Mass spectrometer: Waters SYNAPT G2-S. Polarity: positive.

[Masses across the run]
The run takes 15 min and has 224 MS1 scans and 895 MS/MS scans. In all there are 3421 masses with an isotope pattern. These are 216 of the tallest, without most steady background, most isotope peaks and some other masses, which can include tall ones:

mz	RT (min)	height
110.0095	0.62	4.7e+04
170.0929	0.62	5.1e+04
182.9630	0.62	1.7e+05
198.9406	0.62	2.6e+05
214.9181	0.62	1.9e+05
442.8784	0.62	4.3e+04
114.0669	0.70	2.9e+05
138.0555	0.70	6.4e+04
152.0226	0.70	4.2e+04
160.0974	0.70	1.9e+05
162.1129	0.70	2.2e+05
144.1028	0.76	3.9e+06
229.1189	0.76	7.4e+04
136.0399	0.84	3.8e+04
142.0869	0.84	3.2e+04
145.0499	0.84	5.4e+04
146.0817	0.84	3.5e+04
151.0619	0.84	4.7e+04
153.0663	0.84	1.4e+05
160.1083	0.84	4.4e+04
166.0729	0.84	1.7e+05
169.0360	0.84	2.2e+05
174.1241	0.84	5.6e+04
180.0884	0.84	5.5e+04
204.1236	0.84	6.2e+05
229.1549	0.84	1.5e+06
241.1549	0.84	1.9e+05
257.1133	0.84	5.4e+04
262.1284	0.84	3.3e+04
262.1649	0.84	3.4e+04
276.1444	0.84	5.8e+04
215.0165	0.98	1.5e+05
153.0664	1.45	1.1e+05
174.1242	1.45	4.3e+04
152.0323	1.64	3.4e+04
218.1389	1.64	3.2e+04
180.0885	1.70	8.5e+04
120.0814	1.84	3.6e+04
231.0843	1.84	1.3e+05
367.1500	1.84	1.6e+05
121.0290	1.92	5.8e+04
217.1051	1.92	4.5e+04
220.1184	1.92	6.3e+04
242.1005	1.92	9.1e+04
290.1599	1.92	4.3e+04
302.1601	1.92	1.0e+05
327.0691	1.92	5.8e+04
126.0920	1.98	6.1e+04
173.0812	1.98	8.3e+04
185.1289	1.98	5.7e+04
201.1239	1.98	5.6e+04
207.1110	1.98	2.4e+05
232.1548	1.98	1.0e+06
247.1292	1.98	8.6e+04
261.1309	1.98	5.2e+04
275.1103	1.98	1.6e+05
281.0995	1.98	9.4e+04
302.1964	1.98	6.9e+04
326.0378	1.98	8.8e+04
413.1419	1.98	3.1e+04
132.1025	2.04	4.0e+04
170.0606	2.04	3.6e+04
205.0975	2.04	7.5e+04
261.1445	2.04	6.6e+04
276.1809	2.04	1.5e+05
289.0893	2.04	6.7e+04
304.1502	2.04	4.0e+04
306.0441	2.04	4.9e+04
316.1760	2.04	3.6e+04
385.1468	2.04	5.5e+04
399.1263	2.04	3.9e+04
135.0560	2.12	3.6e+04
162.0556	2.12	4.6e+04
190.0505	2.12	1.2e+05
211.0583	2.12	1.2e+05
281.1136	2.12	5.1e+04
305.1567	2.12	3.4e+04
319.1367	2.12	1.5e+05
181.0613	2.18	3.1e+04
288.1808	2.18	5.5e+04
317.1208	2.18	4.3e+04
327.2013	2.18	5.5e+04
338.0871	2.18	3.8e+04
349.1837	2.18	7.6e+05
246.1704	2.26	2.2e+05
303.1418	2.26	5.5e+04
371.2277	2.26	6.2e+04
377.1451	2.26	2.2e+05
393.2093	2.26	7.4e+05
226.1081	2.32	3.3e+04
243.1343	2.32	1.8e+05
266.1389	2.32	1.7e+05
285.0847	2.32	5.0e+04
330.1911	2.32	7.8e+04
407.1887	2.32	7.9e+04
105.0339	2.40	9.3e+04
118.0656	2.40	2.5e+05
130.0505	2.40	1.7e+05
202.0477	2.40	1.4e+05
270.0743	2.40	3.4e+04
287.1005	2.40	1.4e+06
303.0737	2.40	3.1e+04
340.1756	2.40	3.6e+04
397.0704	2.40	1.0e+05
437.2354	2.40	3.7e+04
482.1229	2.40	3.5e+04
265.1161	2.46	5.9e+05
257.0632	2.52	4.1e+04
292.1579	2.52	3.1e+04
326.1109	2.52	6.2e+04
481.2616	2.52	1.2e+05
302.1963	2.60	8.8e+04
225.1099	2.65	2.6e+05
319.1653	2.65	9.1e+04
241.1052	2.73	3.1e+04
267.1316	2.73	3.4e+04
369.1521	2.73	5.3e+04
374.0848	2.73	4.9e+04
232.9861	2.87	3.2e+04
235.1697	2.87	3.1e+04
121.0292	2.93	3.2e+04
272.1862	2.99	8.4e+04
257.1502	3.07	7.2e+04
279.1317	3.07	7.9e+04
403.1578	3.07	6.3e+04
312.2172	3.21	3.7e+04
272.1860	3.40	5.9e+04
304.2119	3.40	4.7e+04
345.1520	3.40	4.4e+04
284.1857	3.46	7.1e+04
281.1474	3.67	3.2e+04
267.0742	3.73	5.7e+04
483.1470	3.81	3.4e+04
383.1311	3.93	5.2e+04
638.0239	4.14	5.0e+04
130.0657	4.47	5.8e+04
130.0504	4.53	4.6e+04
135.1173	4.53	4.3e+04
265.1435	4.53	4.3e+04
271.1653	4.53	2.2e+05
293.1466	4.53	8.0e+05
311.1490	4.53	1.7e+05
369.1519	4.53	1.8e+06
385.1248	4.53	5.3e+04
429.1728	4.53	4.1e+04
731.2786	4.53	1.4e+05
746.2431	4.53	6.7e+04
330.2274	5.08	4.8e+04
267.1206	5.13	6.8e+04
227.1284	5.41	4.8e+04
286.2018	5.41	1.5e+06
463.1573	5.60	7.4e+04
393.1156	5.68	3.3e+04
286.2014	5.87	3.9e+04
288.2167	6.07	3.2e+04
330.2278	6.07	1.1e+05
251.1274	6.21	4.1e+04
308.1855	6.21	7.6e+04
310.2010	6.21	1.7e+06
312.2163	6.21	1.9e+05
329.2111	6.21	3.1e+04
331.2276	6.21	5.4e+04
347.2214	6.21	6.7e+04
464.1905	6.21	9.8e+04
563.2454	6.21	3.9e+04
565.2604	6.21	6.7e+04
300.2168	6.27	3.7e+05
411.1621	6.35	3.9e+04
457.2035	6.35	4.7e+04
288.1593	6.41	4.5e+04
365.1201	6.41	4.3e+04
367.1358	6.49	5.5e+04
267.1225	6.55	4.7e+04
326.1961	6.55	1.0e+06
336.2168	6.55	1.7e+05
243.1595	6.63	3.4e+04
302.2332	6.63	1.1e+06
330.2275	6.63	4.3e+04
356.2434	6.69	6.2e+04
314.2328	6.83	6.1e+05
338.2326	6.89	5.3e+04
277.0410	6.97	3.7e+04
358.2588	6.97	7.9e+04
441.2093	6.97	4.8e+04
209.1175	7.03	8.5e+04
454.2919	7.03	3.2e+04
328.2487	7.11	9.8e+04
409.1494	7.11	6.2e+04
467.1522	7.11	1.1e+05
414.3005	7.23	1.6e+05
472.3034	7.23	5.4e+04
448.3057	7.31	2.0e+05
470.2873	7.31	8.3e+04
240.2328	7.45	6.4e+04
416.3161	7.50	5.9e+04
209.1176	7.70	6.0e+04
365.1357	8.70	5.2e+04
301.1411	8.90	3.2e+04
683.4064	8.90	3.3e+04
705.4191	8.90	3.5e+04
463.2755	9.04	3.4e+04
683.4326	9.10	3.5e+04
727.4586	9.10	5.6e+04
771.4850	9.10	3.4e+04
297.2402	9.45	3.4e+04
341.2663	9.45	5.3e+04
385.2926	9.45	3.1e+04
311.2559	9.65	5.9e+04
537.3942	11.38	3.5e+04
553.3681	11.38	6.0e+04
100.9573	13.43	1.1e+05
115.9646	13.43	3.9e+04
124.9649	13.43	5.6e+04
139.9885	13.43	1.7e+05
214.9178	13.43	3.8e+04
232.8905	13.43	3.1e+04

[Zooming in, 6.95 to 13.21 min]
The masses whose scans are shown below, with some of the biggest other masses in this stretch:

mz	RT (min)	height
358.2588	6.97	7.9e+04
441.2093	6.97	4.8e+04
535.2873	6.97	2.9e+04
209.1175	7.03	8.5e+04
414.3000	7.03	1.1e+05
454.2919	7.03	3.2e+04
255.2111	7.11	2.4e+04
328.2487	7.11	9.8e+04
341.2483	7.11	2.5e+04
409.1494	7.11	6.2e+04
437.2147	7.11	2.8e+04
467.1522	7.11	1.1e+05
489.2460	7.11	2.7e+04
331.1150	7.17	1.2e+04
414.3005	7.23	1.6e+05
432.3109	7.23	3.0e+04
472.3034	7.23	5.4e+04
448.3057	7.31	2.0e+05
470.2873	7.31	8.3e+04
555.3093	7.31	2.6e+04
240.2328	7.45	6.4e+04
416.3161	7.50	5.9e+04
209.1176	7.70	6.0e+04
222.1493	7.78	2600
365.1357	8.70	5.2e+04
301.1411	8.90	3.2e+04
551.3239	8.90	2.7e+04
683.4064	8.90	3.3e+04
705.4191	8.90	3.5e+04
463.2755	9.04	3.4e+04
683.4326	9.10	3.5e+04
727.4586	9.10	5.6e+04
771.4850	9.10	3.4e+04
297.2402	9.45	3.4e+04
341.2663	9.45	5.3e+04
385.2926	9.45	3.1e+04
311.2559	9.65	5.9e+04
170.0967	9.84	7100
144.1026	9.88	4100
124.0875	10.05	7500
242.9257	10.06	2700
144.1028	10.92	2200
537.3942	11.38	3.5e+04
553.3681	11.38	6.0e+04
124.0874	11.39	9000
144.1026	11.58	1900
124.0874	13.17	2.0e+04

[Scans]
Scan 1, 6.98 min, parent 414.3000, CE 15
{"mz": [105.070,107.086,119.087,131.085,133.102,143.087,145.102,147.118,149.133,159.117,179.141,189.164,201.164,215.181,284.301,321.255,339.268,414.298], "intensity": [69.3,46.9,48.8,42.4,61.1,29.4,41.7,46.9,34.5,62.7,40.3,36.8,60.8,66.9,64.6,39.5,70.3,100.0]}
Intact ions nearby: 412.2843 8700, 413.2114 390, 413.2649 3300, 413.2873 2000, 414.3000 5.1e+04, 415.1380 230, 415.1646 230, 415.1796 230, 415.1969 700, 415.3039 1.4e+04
[M+H-2H2O]+ of C26H43NO5; probably Glycoursodeoxycholic acid, CC(CCC(=O)NCC(=O)O)C1CCC2C3C(O)CC4CC(O)CCC4(C)C3CCC12C or a near isomer.
Ranked candidates:
  Glycoursodeoxycholic acid, CC(CCC(=O)NCC(=O)O)C1CCC2C3C(O)CC4CC(O)CCC4(C)C3CCC12C as [M+H-2H2O]+ (0.44)
  glycodeoxycholic acid, CC(CCC(=O)NCC(=O)O)C1CCC2C3CCC4CC(O)CCC4(C)C3CC(O)C12C as [M+H-2H2O]+ (0.09)
  Glycohyodeoxycholic acid, CC(CCC(=O)NCC(=O)O)C1CCC2C3CC(O)C4CC(O)CCC4(C)C3CCC12C as [M+H-2H2O]+ (0.06)
  CC(CCC(=O)NCC(=O)O)C1CCC2C3CC=C4CC(O)CCC4(C)C3CCC12C as [M+H-H2O]+ (0.05)
  none of these (0.36)
Peak assignments:
  414.298 precursor
  339.268 C24H35O+
  215.181 C16H23+
  201.164 C15H21+
  189.164 C14H21+
  159.117 C12H15+
  149.133 C11H17+
  147.118 C11H15+
  145.102 C11H13+
  133.102 C10H13+
  131.085 C10H11+
  119.087 C9H11+
  107.086 C8H11+
  105.070 C8H9+

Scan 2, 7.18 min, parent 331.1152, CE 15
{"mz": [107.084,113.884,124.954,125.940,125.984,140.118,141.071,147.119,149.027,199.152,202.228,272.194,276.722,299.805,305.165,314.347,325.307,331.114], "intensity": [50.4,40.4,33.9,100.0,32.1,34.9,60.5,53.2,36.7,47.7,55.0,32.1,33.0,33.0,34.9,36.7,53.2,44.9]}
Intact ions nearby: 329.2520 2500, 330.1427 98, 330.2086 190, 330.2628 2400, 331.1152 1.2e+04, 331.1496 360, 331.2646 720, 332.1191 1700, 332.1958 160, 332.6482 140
Fragments with one fitting formula: 141.071 C11H9+. No formula scored well. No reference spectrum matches.

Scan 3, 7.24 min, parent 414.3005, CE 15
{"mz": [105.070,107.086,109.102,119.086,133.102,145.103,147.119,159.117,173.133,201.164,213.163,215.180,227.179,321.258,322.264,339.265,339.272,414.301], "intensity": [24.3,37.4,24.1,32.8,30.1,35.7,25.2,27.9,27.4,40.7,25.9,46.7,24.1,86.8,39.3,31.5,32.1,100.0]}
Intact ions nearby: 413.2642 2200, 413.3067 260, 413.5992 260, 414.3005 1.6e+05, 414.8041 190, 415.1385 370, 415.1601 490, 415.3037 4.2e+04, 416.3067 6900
Composition C26H40NO3+; not identified further. Class: Steroids and steroid derivatives.
Peak assignments:
  414.301 precursor
  321.258 C24H33+
  227.179 C17H23+
  215.180 C16H23+
  213.163 C16H21+
  201.164 C15H21+
  173.133 C13H17+
  159.117 C12H15+
  133.102 C10H13+
  119.086 C9H11+
  109.102 C8H13+
  107.086 C8H11+
  105.070 C8H9+

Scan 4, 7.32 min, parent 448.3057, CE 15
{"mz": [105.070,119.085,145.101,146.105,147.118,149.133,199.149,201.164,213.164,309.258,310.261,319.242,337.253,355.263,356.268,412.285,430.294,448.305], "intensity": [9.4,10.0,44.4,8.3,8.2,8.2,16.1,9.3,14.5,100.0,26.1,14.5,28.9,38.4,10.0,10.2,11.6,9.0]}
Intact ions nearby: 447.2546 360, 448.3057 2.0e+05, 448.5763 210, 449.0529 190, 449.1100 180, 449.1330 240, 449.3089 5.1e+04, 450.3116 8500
Likely formula C26H41NO5 ([M+H]+, ion C26H42NO5+). Class: Steroids and steroid derivatives.
Ranked candidates for C26H41NO5 [M+H]+:
  CC(CCC(=O)NCC(=O)O)C1CCC2C3CCC4CC(O)CCC4(C)C3CC(=O)C12C (in silico) (0.12)
  none of these (0.88)
Peak assignments:
  448.305 precursor
  430.294 C26H40NO4+
  412.285 C26H38NO3+
  355.263 C24H35O2+
  337.253 C24H33O+
  319.242 C24H31+
  309.258 C23H33+
  213.164 C16H21+
  201.164 C15H21+
  199.149 C15H19+
  149.133 C11H17+
  147.118 C11H15+
  145.101 C11H13+
  119.085 C9H11+
  105.070 C8H9+

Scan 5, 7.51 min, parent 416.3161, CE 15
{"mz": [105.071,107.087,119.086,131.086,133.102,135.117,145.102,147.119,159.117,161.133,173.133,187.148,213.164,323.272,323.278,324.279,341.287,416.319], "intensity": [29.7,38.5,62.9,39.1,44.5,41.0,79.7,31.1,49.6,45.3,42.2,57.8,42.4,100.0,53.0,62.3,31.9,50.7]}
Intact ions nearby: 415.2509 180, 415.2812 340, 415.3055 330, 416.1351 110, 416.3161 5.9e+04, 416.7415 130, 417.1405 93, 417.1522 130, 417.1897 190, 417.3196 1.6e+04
Composition C26H42NO3+; not identified further. Class: Steroids and steroid derivatives.
Peak assignments:
  416.319 precursor
  341.287 C24H37O+
  323.272 C24H35+
  213.164 C16H21+
  187.148 C14H19+
  173.133 C13H17+
  161.133 C12H17+
  159.117 C12H15+
  145.102 C11H13+
  135.117 C10H15+
  133.102 C10H13+
  131.086 C10H11+
  119.086 C9H11+
  107.087 C8H11+
  105.071 C8H9+

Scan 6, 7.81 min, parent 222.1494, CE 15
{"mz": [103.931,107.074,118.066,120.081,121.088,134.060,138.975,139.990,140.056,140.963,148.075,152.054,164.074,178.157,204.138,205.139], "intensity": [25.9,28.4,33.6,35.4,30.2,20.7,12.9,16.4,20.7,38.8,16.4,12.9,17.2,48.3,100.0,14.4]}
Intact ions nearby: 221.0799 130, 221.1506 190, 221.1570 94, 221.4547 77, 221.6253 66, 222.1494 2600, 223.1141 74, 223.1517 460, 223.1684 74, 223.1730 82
Composition C13H20NO2+; not identified further.
Peak assignments:
  204.138 C13H18NO+
  148.075 C9H10NO+
  134.060 C8H8NO+
  120.081 C8H10N+
  118.066 C8H8N+

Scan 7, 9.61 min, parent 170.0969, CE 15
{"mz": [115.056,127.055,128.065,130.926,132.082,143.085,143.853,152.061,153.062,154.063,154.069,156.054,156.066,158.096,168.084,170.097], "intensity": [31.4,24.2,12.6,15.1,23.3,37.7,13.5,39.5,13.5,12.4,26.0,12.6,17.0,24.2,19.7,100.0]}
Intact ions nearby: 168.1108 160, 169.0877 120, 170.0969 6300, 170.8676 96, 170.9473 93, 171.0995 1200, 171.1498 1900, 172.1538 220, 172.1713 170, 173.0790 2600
Composition C12H12N+; not identified further.

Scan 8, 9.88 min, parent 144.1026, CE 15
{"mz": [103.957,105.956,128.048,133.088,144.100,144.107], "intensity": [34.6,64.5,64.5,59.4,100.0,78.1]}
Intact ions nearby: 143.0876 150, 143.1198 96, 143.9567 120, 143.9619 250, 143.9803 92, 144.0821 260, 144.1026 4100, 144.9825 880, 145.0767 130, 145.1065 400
Tentative composition C7H14NO2+. A better scan would help confirm this. Much of the strong signal is not assigned to this ion.

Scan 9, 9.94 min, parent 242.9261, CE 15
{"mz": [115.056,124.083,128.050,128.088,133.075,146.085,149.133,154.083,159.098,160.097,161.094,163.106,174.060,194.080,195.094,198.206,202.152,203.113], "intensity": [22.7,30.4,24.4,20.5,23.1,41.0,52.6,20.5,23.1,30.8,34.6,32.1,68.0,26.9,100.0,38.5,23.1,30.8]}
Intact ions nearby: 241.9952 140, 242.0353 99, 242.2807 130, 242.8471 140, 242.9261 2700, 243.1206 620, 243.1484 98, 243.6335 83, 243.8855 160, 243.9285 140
No formula scored well. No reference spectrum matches.

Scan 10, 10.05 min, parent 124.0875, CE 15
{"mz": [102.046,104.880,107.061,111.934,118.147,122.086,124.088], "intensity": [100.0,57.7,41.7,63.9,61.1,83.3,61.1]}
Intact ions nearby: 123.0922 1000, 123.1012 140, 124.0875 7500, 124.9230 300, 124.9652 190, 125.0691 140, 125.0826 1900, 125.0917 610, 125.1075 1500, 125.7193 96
Composition C6H10N3+; not identified further. A better scan would help confirm this. Much of the strong signal is not assigned to this ion.

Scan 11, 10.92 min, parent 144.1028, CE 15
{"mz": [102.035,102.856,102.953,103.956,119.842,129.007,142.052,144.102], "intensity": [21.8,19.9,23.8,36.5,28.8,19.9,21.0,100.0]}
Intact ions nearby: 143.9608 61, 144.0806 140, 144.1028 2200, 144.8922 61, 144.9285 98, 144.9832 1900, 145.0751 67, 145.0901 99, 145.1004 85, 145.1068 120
Tentative composition C7H14NO2+. A better scan would help confirm this.

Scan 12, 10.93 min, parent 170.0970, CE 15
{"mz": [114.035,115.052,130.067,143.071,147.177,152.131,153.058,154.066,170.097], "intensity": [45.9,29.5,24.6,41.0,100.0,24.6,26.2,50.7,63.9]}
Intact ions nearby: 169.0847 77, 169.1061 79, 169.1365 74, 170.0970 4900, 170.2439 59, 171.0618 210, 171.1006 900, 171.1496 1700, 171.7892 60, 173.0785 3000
Composition C12H12N+; not identified further. A better scan would help confirm this.

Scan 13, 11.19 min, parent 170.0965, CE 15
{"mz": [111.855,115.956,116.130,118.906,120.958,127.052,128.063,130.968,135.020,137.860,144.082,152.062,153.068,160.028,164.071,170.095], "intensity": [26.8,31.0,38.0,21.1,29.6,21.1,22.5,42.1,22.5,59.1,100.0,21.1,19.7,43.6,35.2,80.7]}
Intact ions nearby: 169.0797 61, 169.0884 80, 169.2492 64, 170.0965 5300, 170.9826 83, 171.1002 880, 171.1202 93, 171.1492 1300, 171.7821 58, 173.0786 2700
Composition C12H12N+; not identified further. A better scan would help confirm this. Much of the strong signal is not assigned to this ion.

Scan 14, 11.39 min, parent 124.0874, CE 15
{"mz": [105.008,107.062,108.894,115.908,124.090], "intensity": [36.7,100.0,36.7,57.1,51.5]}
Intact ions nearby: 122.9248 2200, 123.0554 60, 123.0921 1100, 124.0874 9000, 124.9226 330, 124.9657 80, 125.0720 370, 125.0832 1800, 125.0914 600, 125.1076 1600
Tentative composition C6H10N3+.

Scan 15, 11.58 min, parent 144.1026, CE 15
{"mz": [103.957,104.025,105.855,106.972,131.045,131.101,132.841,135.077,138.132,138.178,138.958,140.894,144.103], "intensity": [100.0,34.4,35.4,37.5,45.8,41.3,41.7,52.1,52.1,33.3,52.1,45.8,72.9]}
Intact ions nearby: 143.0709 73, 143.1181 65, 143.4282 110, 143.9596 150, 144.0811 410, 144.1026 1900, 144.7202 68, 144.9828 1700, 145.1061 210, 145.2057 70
Tentative composition C7H14NO2+. A better scan would help confirm this. Much of the strong signal is not assigned to this ion.

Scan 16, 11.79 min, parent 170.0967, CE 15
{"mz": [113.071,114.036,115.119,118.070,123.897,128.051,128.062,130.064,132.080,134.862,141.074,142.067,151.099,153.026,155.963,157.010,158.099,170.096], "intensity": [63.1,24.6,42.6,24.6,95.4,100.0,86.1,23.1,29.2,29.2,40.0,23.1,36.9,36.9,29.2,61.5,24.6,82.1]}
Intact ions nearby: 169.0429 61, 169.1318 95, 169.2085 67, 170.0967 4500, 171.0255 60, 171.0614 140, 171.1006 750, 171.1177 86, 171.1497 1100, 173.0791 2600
Tentative composition C12H12N+. A better scan would help confirm this. Much of the strong signal is not assigned to this ion.

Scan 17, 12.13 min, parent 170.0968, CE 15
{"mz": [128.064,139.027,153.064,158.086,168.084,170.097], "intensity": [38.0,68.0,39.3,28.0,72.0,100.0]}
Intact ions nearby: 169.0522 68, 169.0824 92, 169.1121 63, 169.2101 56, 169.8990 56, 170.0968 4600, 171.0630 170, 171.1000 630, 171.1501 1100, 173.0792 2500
Tentative composition C12H12N+. Much of the strong signal is not assigned to this ion.

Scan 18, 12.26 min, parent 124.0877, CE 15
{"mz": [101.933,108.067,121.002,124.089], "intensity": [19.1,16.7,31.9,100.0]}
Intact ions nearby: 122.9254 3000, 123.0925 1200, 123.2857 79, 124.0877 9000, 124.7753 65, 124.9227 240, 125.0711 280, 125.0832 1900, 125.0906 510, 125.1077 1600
Tentative composition C6H10N3+. A better scan would help confirm this.

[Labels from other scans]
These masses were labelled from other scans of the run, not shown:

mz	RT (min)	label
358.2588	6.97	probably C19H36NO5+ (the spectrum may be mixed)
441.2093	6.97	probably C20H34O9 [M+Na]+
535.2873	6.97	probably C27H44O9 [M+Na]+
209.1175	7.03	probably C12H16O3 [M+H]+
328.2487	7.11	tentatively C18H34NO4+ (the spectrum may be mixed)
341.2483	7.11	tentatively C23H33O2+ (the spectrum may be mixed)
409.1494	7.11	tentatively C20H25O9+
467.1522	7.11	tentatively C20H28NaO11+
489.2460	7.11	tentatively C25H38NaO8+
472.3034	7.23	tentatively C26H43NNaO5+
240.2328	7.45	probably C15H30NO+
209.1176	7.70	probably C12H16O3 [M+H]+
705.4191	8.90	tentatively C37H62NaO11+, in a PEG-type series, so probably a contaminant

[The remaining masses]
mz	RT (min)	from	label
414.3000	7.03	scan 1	likely Glycoursodeoxycholic acid or an isomer, C26H43NO5 [M+H-2H2O]+
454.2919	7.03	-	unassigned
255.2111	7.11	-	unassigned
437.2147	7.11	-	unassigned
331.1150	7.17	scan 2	unassigned
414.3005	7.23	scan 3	C26H40NO3+
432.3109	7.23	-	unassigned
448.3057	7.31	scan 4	probably C26H41NO5 [M+H]+
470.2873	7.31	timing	probably [M+Na]+ of the molecule that gives 448.3057 (C26H41NO5)
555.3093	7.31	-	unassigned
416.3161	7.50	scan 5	C26H42NO3+
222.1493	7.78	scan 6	C13H20NO2+
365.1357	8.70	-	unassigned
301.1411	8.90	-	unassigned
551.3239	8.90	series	likely a PEG-type polymer or detergent, in a series with steps of C2H4O
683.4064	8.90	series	likely a PEG-type polymer or detergent, in a series with steps of C2H4O
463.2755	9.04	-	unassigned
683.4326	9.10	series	likely a PEG-type polymer or detergent, in a series with steps of C2H4O
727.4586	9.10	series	likely a PEG-type polymer or detergent, in a series with steps of C2H4O
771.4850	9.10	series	likely a PEG-type polymer or detergent, in a series with steps of C2H4O
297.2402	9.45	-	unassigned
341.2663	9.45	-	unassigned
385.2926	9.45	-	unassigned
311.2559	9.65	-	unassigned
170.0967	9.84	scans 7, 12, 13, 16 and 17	probably C12H12N+
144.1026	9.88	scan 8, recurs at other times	tentatively C7H14NO2+ (the spectrum may be mixed) (perhaps background, or a peak's tail)
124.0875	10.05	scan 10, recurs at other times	probably C6H10N3+ (the spectrum may be mixed) (perhaps background, or a peak's tail)
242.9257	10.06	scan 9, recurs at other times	unassigned (perhaps background, or a peak's tail)
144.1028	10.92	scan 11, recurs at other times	tentatively C7H14NO2+ (perhaps background, or a peak's tail)
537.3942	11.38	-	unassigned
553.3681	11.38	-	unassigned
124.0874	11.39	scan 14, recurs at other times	tentatively C6H10N3+ (perhaps background, or a peak's tail)
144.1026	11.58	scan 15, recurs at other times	tentatively C7H14NO2+ (the spectrum may be mixed) (perhaps background, or a peak's tail)
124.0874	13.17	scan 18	tentatively C6H10N3+

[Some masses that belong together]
- At 7.31 min, 2 masses probably come from one molecule, C26H41NO5: 448.3057 [M+H]+ and 470.2873 [M+Na]+.